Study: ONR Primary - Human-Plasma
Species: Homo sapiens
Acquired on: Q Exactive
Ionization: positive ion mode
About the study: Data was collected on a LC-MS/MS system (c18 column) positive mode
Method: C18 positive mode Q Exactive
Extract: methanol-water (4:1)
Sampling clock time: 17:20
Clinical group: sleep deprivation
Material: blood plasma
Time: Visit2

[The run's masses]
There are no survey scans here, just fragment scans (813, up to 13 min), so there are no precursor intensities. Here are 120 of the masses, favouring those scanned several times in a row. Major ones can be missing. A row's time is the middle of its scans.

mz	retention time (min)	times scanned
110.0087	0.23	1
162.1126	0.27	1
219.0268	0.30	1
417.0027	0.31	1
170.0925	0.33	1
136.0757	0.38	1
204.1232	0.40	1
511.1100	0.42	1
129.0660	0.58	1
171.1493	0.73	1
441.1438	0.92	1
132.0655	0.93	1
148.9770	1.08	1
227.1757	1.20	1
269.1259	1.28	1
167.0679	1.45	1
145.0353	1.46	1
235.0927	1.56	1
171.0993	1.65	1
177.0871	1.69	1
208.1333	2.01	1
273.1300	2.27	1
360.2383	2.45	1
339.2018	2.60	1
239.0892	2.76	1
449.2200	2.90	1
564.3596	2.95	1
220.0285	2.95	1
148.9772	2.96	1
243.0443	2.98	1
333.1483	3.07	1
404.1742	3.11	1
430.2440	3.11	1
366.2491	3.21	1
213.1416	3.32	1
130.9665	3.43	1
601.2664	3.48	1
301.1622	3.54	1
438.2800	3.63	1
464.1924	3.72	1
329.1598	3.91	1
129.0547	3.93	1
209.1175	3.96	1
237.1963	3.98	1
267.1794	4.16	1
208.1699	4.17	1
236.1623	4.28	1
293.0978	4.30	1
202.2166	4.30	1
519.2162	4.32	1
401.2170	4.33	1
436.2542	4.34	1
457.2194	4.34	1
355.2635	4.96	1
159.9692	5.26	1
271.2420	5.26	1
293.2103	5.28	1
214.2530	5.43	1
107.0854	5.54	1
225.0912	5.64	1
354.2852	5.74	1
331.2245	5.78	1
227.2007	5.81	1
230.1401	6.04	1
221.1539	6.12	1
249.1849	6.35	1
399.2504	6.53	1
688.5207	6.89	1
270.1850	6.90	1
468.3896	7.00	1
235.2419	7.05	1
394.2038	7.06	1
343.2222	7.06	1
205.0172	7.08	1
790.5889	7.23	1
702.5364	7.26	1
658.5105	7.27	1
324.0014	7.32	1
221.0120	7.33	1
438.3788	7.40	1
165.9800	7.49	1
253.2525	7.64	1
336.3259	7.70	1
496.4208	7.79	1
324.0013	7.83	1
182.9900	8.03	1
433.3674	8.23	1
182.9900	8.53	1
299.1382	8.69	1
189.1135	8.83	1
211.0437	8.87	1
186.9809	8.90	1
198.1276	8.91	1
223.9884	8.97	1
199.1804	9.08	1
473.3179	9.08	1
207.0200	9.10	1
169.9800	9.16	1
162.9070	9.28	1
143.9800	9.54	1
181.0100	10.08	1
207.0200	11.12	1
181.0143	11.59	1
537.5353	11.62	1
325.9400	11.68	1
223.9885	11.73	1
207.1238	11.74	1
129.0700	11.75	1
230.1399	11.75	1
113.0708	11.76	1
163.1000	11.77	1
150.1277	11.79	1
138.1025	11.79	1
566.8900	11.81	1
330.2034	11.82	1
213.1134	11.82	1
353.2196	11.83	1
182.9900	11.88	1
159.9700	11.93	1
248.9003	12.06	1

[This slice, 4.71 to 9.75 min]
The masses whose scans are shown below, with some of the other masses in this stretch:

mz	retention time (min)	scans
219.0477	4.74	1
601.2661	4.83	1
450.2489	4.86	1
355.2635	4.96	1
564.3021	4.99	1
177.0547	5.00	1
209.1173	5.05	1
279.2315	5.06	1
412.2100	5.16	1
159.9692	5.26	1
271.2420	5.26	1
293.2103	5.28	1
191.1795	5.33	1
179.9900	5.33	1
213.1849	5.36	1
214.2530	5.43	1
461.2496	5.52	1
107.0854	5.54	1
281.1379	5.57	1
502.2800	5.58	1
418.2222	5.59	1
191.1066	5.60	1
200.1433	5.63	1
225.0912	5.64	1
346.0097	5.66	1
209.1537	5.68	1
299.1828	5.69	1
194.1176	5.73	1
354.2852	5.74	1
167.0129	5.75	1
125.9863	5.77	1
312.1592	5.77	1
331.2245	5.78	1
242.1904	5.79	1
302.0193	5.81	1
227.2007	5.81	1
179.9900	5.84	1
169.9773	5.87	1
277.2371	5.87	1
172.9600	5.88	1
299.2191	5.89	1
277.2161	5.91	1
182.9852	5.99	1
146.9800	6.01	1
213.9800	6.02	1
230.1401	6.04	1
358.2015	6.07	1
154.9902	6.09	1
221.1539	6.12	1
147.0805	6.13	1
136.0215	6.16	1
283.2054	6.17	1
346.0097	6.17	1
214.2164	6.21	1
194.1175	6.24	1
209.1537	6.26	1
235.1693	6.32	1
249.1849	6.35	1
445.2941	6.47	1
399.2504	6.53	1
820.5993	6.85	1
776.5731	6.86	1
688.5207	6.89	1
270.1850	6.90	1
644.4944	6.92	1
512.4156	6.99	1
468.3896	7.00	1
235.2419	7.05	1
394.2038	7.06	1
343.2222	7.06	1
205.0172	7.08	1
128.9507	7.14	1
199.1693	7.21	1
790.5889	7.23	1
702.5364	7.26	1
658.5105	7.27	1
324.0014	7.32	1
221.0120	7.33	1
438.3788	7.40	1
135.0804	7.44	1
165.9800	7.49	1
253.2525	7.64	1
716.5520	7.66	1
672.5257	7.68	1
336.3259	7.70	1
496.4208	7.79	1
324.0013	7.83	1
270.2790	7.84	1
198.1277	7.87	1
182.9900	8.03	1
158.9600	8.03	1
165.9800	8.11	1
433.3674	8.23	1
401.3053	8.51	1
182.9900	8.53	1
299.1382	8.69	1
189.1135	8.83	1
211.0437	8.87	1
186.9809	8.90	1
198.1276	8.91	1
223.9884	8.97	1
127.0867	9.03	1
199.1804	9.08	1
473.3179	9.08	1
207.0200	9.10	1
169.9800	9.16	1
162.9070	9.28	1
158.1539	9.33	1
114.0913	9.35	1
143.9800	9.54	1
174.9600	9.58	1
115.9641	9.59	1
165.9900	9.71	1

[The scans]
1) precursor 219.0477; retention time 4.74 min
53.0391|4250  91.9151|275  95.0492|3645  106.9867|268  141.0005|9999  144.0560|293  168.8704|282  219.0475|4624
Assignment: The ion is C12H11O2S+. (p = 1.00). Likely class: Benzene and substituted derivatives.
Peak assignments: 53.0391 = C4H5+; 95.0492 = C6H7O+; 141.0005 = C6H5O2S+ (loss of C6H6); 219.0475 = C12H11O2S+ (precursor)

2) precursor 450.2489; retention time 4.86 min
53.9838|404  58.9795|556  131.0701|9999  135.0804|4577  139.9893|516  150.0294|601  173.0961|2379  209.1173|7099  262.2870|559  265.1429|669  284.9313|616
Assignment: Ion C24H36NO7+, likely [M+NH4]+ of C24H32O7; structure open. (p = 0.98). Likely class: Benzene and substituted derivatives.
Possible structures for C24H32O7 [M+NH4]+ (probability): CCC(=O)OCC(O)COc1ccc(C(C)(C)c2ccc(OCC(O)CO)cc2)cc1 (in silico): 16%; CC(C)(c1ccc(OCC(O)COCC(O)CO)cc1)c1ccc(OCC2CO2)cc1: 5%; not listed: 79%
Peak assignments: 131.0701 = C6H11O3+; 135.0804 = C9H11O+; 173.0961 = C12H13O+; 209.1173 = C12H17O3+; 265.1429 = C15H21O4+

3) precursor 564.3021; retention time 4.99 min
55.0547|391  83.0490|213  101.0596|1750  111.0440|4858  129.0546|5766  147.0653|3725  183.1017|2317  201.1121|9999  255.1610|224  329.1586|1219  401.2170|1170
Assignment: Ion C26H46NO12+, likely [M+NH4]+ of C26H42O12; structure open. (p = 0.98). Likely class: Carboxylic acids and derivatives.
Possible structures for C26H42O12 [M+NH4]+ (probability): O=C(O)CCCCC(=O)OCCCCOC(=O)CCCCC(=O)OCCCCOC(=O)CCCCC(=O)O (in silico): 18%; not listed: 82%
Peak assignments: 101.0596 = C5H9O2+; 111.0440 = C6H7O2+; 129.0546 = C6H9O3+; 147.0653 = C6H11O4+; 183.1017 = C10H15O3+; 201.1121 = C10H17O4+; 329.1586 = C16H25O7+; 401.2170 = C20H33O8+

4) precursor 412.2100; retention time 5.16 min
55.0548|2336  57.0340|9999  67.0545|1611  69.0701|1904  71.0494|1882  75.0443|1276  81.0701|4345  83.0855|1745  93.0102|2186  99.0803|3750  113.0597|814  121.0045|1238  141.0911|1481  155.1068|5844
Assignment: Formula candidates: C17H35NO8P+ 0.09. Fragments with one fitting formula: 155.1068 C9H15O2+, 141.0911 C8H13O2+, 113.0597 C6H9O2+, 99.0803 C6H11O+, 83.0855 C6H11+, 81.0701 C6H9+, 75.0443 C3H7O2+, 71.0494 C4H7O+, 69.0701 C5H9+, 67.0545 C5H7+, 57.0340 C3H5O+, 55.0548 C4H7+.

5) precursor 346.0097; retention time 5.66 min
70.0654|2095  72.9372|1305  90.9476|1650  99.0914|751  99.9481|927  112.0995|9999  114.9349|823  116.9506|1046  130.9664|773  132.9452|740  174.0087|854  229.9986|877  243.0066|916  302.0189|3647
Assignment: Likely iron adduct ion: FeC10H14N2O8+. (p = 0.67)

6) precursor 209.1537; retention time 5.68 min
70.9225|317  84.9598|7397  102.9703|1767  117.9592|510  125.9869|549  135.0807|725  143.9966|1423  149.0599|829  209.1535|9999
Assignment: Best ion formula, uncertain: C13H21O2+. A better scan would help confirm this. Some main peaks are unassigned, so the spectrum may be mixed.

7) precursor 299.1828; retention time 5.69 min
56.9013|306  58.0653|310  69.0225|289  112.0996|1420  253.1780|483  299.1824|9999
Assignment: Neutral losses: CH2O2 to 253.1780. Fragments with one fitting formula: 58.0653 C3H8N+.

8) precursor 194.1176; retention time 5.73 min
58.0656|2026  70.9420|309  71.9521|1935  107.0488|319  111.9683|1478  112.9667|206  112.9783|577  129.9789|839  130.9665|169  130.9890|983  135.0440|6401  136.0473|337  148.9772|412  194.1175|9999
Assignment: Ion C11H16NO2+, likely [M]+ of C11H16NO2; structure open. (p = 0.81).
Possible structures for C11H16NO2 [M]+ (probability): (4-carboxyphenyl)methyl-trimethylazanium, C[N+](C)(C)Cc1ccc(C(=O)O)cc1: 48%; (3-carboxyphenyl)methyl-trimethylazanium, C[N+](C)(C)Cc1cccc(C(=O)O)c1: 3%; not listed: 49%
Peak assignments: 58.0656 = C3H8N+; 107.0488 = C7H7O+ (loss of C4H9NO); 135.0440 = C8H7O2+ (loss of C3H9N); 194.1175 = C11H16NO2+ (precursor)

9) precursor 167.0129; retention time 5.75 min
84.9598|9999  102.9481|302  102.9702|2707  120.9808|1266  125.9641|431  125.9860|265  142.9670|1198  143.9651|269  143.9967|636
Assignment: Reads as inorganic or metal-containing ion. (p = 0.80)

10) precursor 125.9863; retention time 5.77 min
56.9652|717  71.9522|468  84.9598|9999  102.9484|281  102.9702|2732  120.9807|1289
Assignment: Likely calcium adduct ion: CaC3H4NO2+. (p = 0.65)

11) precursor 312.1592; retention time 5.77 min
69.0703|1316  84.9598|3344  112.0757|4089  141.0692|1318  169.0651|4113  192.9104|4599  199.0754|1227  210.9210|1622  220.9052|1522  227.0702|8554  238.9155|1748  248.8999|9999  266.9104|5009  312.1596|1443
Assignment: The ion is C19H22NO3+. Some main peaks are unassigned, so the spectrum may be mixed.

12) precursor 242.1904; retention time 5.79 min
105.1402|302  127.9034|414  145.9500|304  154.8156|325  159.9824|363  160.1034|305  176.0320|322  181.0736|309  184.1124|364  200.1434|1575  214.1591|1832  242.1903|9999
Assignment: Best ion formula, uncertain: C17H24N+. (p = 0.87).
Possible structures for C17H23N [M+H]+ (probability): C=CC1CC(C)c2[nH]c(=C)c(=CC=CC)c2C1C: 11%; C=CCC1NC2(CCCCC2)Cc2ccccc21: 9%; not listed: 80%
Peak assignments: 184.1124 = C13H14N+ (loss of C4H10); 200.1434 = C14H18N+ (loss of C3H6); 214.1591 = C15H20N+ (loss of C2H4); 242.1903 = C17H24N+ (precursor)

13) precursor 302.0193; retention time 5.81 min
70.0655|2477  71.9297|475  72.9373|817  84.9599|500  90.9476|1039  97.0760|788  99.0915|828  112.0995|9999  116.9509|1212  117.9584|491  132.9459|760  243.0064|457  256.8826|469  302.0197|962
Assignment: Reads as inorganic or metal-containing ion. A better scan would help confirm this. (p = 0.78)

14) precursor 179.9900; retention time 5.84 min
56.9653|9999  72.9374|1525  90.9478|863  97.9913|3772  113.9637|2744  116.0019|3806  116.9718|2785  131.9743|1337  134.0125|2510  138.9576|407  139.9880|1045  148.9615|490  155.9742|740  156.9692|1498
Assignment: Reads as inorganic or metal-containing ion. (p = 0.80)

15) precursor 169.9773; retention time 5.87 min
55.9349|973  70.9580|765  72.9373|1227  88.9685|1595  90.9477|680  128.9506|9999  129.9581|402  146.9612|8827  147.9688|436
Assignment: Reads as inorganic or metal-containing ion. (p = 0.80)

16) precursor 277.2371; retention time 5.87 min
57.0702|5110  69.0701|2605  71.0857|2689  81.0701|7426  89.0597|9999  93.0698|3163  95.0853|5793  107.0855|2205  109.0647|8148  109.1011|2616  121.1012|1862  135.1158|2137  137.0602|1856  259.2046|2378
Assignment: Ion C15H33O4+, likely [M+H]+ of C15H32O4; structure open. (p = 0.89).
Peak assignments: 57.0702 = C4H9+; 69.0701 = C5H9+; 71.0857 = C5H11+; 81.0701 = C6H9+; 93.0698 = C7H9+; 95.0853 = C7H11+; 107.0855 = C8H11+; 109.0647 = C7H9O+; 109.1011 = C8H13+; 121.1012 = C9H13+

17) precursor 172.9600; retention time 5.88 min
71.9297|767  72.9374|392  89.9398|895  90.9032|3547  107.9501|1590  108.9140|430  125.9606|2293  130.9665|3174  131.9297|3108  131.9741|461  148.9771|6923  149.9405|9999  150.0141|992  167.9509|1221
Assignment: Reads as inorganic or metal-containing ion. (p = 0.80)

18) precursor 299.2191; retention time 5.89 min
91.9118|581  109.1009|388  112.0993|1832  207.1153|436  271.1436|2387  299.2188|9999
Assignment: Appears at about the same time as scan 16, and together they fit one molecule, C15H32O4, as [M+H]+ there and [M+Na]+ here. That would make the ion C15H32NaO4+.

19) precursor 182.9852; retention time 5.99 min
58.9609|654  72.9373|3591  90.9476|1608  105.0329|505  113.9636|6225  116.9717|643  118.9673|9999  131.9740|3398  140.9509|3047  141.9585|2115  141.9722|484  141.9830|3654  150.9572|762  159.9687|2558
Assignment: Reads as inorganic or metal-containing ion. (p = 0.80)

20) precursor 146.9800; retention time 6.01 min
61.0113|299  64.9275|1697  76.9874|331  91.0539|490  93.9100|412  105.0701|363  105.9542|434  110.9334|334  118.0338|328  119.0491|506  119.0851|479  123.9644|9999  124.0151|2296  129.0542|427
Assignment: Reads as inorganic or metal-containing ion. A better scan would help confirm this. (p = 0.78)

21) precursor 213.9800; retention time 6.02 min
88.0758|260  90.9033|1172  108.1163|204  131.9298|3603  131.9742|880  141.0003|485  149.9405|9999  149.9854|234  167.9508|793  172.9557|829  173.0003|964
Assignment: Reads as inorganic or metal-containing ion. (p = 0.80)

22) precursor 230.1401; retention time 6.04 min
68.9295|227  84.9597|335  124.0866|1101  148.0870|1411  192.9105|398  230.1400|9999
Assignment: Best ion formula, uncertain: C12H16N5+. (p = 0.79).
Peak assignments: 124.0866 = C6H10N3+; 148.0870 = C8H10N3+ (loss of C4H6N2); 230.1400 = C12H16N5+ (precursor)

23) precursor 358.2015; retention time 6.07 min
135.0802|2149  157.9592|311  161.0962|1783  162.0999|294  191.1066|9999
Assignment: Likely Bisphenol A diglycidyl ether, CC(C)(c1ccc(OCC2CO2)cc1)c1ccc(OCC2CO2)cc1 (C21H24O4, [M+NH4]+). (p = 0.90). Likely class: Benzene and substituted derivatives.
Possible structures for C21H24O4 [M+NH4]+ (probability): Bisphenol A diglycidyl ether, CC(C)(c1ccc(OCC2CO2)cc1)c1ccc(OCC2CO2)cc1: 90%; not listed: 10%
Peak assignments: 135.0802 = C9H11O+; 161.0962 = C11H13O+; 191.1066 = C12H15O2+

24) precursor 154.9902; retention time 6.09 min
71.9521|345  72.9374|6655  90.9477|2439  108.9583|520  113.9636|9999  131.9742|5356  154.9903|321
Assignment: Reads as inorganic or metal-containing ion. (p = 0.80)

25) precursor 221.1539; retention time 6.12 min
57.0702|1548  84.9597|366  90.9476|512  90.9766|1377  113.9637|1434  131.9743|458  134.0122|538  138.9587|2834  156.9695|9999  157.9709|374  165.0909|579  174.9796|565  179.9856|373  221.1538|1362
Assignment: Best ion formula, uncertain: C14H21O2+. A better scan would help confirm this. Some main peaks are unassigned, so the spectrum may be mixed.

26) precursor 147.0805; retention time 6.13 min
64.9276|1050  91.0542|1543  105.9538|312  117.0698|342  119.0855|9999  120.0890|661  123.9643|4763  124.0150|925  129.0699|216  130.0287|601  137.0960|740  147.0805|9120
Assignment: The ion is C10H11O+. (p = 1.00). Likely class: Benzene and substituted derivatives.
Peak assignments: 91.0542 = C7H7+ (loss of C3H4O); 119.0855 = C9H11+ (loss of CO); 147.0805 = C10H11O+ (precursor)

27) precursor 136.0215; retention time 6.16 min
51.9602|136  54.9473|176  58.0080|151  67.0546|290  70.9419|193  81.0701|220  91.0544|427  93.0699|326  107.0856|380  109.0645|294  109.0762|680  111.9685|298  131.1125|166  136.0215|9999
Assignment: Unassigned.

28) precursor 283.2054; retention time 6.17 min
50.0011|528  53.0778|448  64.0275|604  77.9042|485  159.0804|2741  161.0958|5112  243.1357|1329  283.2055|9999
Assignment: Best ion formula, uncertain: C20H27O+. (p = 0.51).
Peak assignments: 159.0804 = C11H11O+; 161.0958 = C11H13O+; 283.2055 = C20H27O+ (precursor)

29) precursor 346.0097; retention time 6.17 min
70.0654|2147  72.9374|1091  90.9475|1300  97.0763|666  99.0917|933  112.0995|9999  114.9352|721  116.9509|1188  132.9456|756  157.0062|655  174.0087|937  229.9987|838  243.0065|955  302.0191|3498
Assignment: Likely iron adduct ion: FeC10H14N2O8+. (p = 0.67)

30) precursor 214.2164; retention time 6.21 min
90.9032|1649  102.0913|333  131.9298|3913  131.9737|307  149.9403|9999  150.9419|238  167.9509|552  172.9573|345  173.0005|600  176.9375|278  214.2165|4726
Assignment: Reads as inorganic or metal-containing ion. (p = 0.80)

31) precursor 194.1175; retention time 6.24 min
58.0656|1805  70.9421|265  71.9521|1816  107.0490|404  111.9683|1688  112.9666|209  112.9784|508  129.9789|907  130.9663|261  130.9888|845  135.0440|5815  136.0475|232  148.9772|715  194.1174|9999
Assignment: Ion C11H16NO2+, likely [M]+ of C11H16NO2; structure open. (p = 0.81).
Possible structures for C11H16NO2 [M]+ (probability): (4-carboxyphenyl)methyl-trimethylazanium, C[N+](C)(C)Cc1ccc(C(=O)O)cc1: 48%; (3-carboxyphenyl)methyl-trimethylazanium, C[N+](C)(C)Cc1cccc(C(=O)O)c1: 3%; not listed: 49%
Peak assignments: 58.0656 = C3H8N+; 107.0490 = C7H7O+ (loss of C4H9NO); 135.0440 = C8H7O2+ (loss of C3H9N); 194.1174 = C11H16NO2+ (precursor)

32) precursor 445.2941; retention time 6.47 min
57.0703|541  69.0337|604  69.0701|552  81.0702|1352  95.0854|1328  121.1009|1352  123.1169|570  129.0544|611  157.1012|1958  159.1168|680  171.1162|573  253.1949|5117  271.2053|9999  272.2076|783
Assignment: Ion C27H41O5+, likely [M+H]+ of C27H40O5; structure open. A better scan would help confirm this. (p = 0.74).
Peak assignments: 57.0703 = C4H9+; 69.0337 = C4H5O+; 69.0701 = C5H9+; 81.0702 = C6H9+; 95.0854 = C7H11+; 121.1009 = C9H13+; 123.1169 = C9H15+; 129.0544 = C6H9O3+; 157.1012 = C12H13+; 159.1168 = C12H15+; 171.1162 = C13H15+; 253.1949 = C19H25+; 271.2053 = C19H27O+

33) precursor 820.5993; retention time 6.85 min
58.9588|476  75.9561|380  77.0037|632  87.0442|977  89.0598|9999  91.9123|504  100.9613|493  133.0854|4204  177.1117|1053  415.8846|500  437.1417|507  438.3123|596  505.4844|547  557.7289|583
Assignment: Best ion formula, uncertain: C40H86NO15+. (p = 0.65).
Possible structures for C40H82O15 [M+NH4]+ (probability): CCCCCCCCCCCCOCCOCCOCCOCCOCCOCCOCCOCCOCCOCCOCCOCCOCCOCCO: 36%; not listed: 64%
Peak assignments: 87.0442 = C4H7O2+; 89.0598 = C4H9O2+; 133.0854 = C6H13O3+; 177.1117 = C8H17O4+

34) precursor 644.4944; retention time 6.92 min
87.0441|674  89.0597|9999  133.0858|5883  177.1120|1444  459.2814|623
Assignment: Ion C32H70NO11+, likely [M+NH4]+ of C32H66O11; structure open. (p = 0.90). Likely class: Organooxygen compounds.
Possible structures for C32H66O11 [M+NH4]+ (probability): CCCCCCCCCCCCOCCOCCOCCOCCOCCOCCOCCOCCOCCOCCO: 37%; CC(C)CC(C)CC(CC(C)C)OCCOCCOCCOCCOCCOCCOCCOCCOCCOCCO: 6%; CCCCCCCCCCC(C)OCCOCCOCCOCCOCCOCCOCCOCCOCCOCCO (in silico): 4%; not listed: 53%
Peak assignments: 87.0441 = C4H7O2+; 89.0597 = C4H9O2+; 133.0858 = C6H13O3+; 177.1120 = C8H17O4+; 459.2814 = C20H43O11+

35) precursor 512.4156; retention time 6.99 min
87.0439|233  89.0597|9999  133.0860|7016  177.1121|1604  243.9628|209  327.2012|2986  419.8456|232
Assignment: Ion C26H58NO8+, likely [M+NH4]+ of C26H54O8; structure open. (p = 0.96). Likely class: Organooxygen compounds.
Peak assignments: 89.0597 = C4H9O2+; 133.0860 = C6H13O3+; 177.1121 = C8H17O4+; 327.2012 = C14H31O8+

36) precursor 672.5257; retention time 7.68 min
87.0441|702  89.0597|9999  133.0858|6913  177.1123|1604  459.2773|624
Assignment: Ion C34H74NO11+, likely [M+NH4]+ of C34H70O11; structure open. (p = 0.92).
Possible structures for C34H70O11 [M+NH4]+ (probability): CCCCCCCCCCCCCCOCCOCCOCCOCCOCCOCCOCCOCCOCCOCCO: 28%; CCCCCCCCCCCCC(C)OCCOCCOCCOCCOCCOCCOCCOCCOCCOCCO (in silico): 5%; not listed: 67%
Peak assignments: 87.0441 = C4H7O2+; 89.0597 = C4H9O2+; 133.0858 = C6H13O3+; 177.1123 = C8H17O4+

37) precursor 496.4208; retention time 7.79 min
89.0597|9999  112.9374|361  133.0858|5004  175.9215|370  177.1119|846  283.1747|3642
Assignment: Ion C26H58NO7+, likely [M+NH4]+ of C26H54O7; structure open. (p = 0.91). Likely class: Organooxygen compounds.
Peak assignments: 283.1747 = C12H27O7+

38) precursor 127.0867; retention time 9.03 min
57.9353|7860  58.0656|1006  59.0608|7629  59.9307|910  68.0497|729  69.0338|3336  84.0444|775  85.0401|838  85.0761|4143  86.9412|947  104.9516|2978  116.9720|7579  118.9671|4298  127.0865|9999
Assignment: Ion C6H11N2O+, likely [M+H]+ of C6H10N2O; structure open.

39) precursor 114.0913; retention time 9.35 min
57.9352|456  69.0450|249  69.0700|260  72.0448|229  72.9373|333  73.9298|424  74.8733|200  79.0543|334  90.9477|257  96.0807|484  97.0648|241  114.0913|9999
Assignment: Ion C6H12NO+, likely [M+H]+ of C6H11NO; structure open.

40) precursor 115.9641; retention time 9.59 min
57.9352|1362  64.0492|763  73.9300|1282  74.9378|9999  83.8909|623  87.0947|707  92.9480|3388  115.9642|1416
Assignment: Reads as inorganic or metal-containing ion. (p = 0.80)

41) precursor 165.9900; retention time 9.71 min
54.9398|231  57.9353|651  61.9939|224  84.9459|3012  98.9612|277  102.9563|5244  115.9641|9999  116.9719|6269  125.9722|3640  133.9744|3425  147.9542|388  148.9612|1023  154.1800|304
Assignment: Reads as inorganic or metal-containing ion. (p = 0.80)

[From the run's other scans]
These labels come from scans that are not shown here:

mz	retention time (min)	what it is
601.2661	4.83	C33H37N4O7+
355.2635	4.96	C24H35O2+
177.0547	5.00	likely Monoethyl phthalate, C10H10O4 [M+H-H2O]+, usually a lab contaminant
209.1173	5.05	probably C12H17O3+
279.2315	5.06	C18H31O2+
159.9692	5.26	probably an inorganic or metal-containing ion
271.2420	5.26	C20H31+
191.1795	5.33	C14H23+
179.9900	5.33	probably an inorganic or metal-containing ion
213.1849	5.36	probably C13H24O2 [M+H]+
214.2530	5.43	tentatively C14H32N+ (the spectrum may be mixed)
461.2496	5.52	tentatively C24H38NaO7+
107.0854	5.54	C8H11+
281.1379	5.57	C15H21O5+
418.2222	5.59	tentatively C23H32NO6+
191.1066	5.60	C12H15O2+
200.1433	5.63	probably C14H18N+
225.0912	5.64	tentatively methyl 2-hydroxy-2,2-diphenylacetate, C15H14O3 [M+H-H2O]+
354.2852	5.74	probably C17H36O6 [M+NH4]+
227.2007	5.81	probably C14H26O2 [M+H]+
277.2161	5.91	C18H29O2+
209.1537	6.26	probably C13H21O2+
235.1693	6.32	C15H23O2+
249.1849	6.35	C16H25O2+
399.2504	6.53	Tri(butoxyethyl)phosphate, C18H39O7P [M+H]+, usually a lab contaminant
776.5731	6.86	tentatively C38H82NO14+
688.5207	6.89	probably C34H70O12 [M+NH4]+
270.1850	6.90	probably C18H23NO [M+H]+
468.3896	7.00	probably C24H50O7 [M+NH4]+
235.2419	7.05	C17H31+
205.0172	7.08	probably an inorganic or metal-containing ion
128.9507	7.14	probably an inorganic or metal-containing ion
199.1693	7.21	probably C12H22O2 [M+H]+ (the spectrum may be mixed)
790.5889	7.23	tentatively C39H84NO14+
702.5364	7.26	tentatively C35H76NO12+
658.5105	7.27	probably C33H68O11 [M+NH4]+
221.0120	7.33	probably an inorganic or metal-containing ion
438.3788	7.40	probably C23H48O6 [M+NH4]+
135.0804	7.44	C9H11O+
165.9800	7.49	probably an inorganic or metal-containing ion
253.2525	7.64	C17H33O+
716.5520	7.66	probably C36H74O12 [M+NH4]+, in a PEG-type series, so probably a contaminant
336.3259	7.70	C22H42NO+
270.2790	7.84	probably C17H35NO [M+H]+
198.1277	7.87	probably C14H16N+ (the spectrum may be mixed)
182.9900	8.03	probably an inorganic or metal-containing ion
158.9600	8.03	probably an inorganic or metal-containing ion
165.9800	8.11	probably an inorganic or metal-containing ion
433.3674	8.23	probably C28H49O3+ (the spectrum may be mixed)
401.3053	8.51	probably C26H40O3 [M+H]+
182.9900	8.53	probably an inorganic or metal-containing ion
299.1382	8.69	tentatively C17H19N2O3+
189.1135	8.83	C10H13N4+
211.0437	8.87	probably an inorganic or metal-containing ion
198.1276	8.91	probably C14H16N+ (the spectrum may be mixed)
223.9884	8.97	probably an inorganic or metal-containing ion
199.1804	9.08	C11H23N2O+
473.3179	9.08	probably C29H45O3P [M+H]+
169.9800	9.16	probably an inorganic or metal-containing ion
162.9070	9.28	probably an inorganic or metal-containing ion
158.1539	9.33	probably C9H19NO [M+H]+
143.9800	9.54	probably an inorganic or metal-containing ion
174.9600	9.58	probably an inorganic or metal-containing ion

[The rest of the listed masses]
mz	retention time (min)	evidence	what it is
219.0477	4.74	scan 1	C12H11O2S+
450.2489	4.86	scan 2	probably C24H32O7 [M+NH4]+
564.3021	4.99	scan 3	probably C26H42O12 [M+NH4]+
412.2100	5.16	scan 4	unknown
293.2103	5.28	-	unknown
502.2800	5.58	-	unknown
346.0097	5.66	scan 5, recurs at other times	probably an iron adduct ion (perhaps background, or a peak's tail)
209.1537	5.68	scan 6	tentatively C13H21O2+ (the spectrum may be mixed)
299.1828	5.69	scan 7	unknown
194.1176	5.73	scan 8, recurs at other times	probably C11H16NO2 [M]+ (perhaps background, or a peak's tail)
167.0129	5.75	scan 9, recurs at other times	probably an inorganic or metal-containing ion (perhaps background, or a peak's tail)
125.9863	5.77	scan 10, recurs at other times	probably a calcium adduct ion (perhaps background, or a peak's tail)
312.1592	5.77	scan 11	probably C19H22NO3+ (the spectrum may be mixed)
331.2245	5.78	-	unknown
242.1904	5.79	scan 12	tentatively C17H24N+
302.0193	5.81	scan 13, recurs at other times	probably an inorganic or metal-containing ion (perhaps background, or a peak's tail)
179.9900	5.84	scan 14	probably an inorganic or metal-containing ion
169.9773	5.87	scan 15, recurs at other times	probably an inorganic or metal-containing ion (perhaps background, or a peak's tail)
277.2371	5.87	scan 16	probably C15H32O4 [M+H]+
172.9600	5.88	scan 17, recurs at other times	probably an inorganic or metal-containing ion (perhaps background, or a peak's tail)
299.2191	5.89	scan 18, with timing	probably [M+Na]+ of the molecule that gives 277.2371 (C15H32O4)
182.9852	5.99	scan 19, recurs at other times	probably an inorganic or metal-containing ion (perhaps background, or a peak's tail)
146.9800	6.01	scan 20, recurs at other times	probably an inorganic or metal-containing ion (perhaps background, or a peak's tail)
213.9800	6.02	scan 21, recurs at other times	probably an inorganic or metal-containing ion (perhaps background, or a peak's tail)
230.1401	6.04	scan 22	tentatively C12H16N5+
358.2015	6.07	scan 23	likely Bisphenol A diglycidyl ether, C21H24O4 [M+NH4]+, usually a lab contaminant
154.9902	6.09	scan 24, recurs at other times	probably an inorganic or metal-containing ion (perhaps background, or a peak's tail)
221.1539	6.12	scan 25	tentatively C14H21O2+ (the spectrum may be mixed)
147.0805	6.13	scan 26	C10H11O+
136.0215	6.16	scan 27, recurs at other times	unknown (perhaps background, or a peak's tail)
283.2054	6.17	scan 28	tentatively C20H27O+
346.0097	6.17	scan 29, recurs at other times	probably an iron adduct ion (perhaps background, or a peak's tail)
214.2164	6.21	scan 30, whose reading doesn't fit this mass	unknown
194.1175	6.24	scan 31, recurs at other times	probably C11H16NO2 [M]+ (perhaps background, or a peak's tail)
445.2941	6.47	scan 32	probably C27H40O5 [M+H]+
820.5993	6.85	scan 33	tentatively C40H86NO15+
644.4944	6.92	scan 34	probably C32H66O11 [M+NH4]+
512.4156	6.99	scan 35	probably C26H54O8 [M+NH4]+
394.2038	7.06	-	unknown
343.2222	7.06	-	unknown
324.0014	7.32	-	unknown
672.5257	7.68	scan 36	probably C34H70O11 [M+NH4]+, in a PEG-type series, so probably a contaminant
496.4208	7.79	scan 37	probably C26H54O7 [M+NH4]+, in a PEG-type series, so probably a contaminant
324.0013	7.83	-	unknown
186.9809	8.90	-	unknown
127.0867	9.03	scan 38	probably C6H10N2O [M+H]+
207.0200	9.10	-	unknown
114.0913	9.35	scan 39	probably C6H11NO [M+H]+
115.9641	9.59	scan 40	probably an inorganic or metal-containing ion
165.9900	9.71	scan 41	probably an inorganic or metal-containing ion

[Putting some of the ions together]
- At 5.87 min, 2 masses probably come from one molecule, C15H32O4: 277.2371 [M+H]+ and 299.2191 [M+Na]+.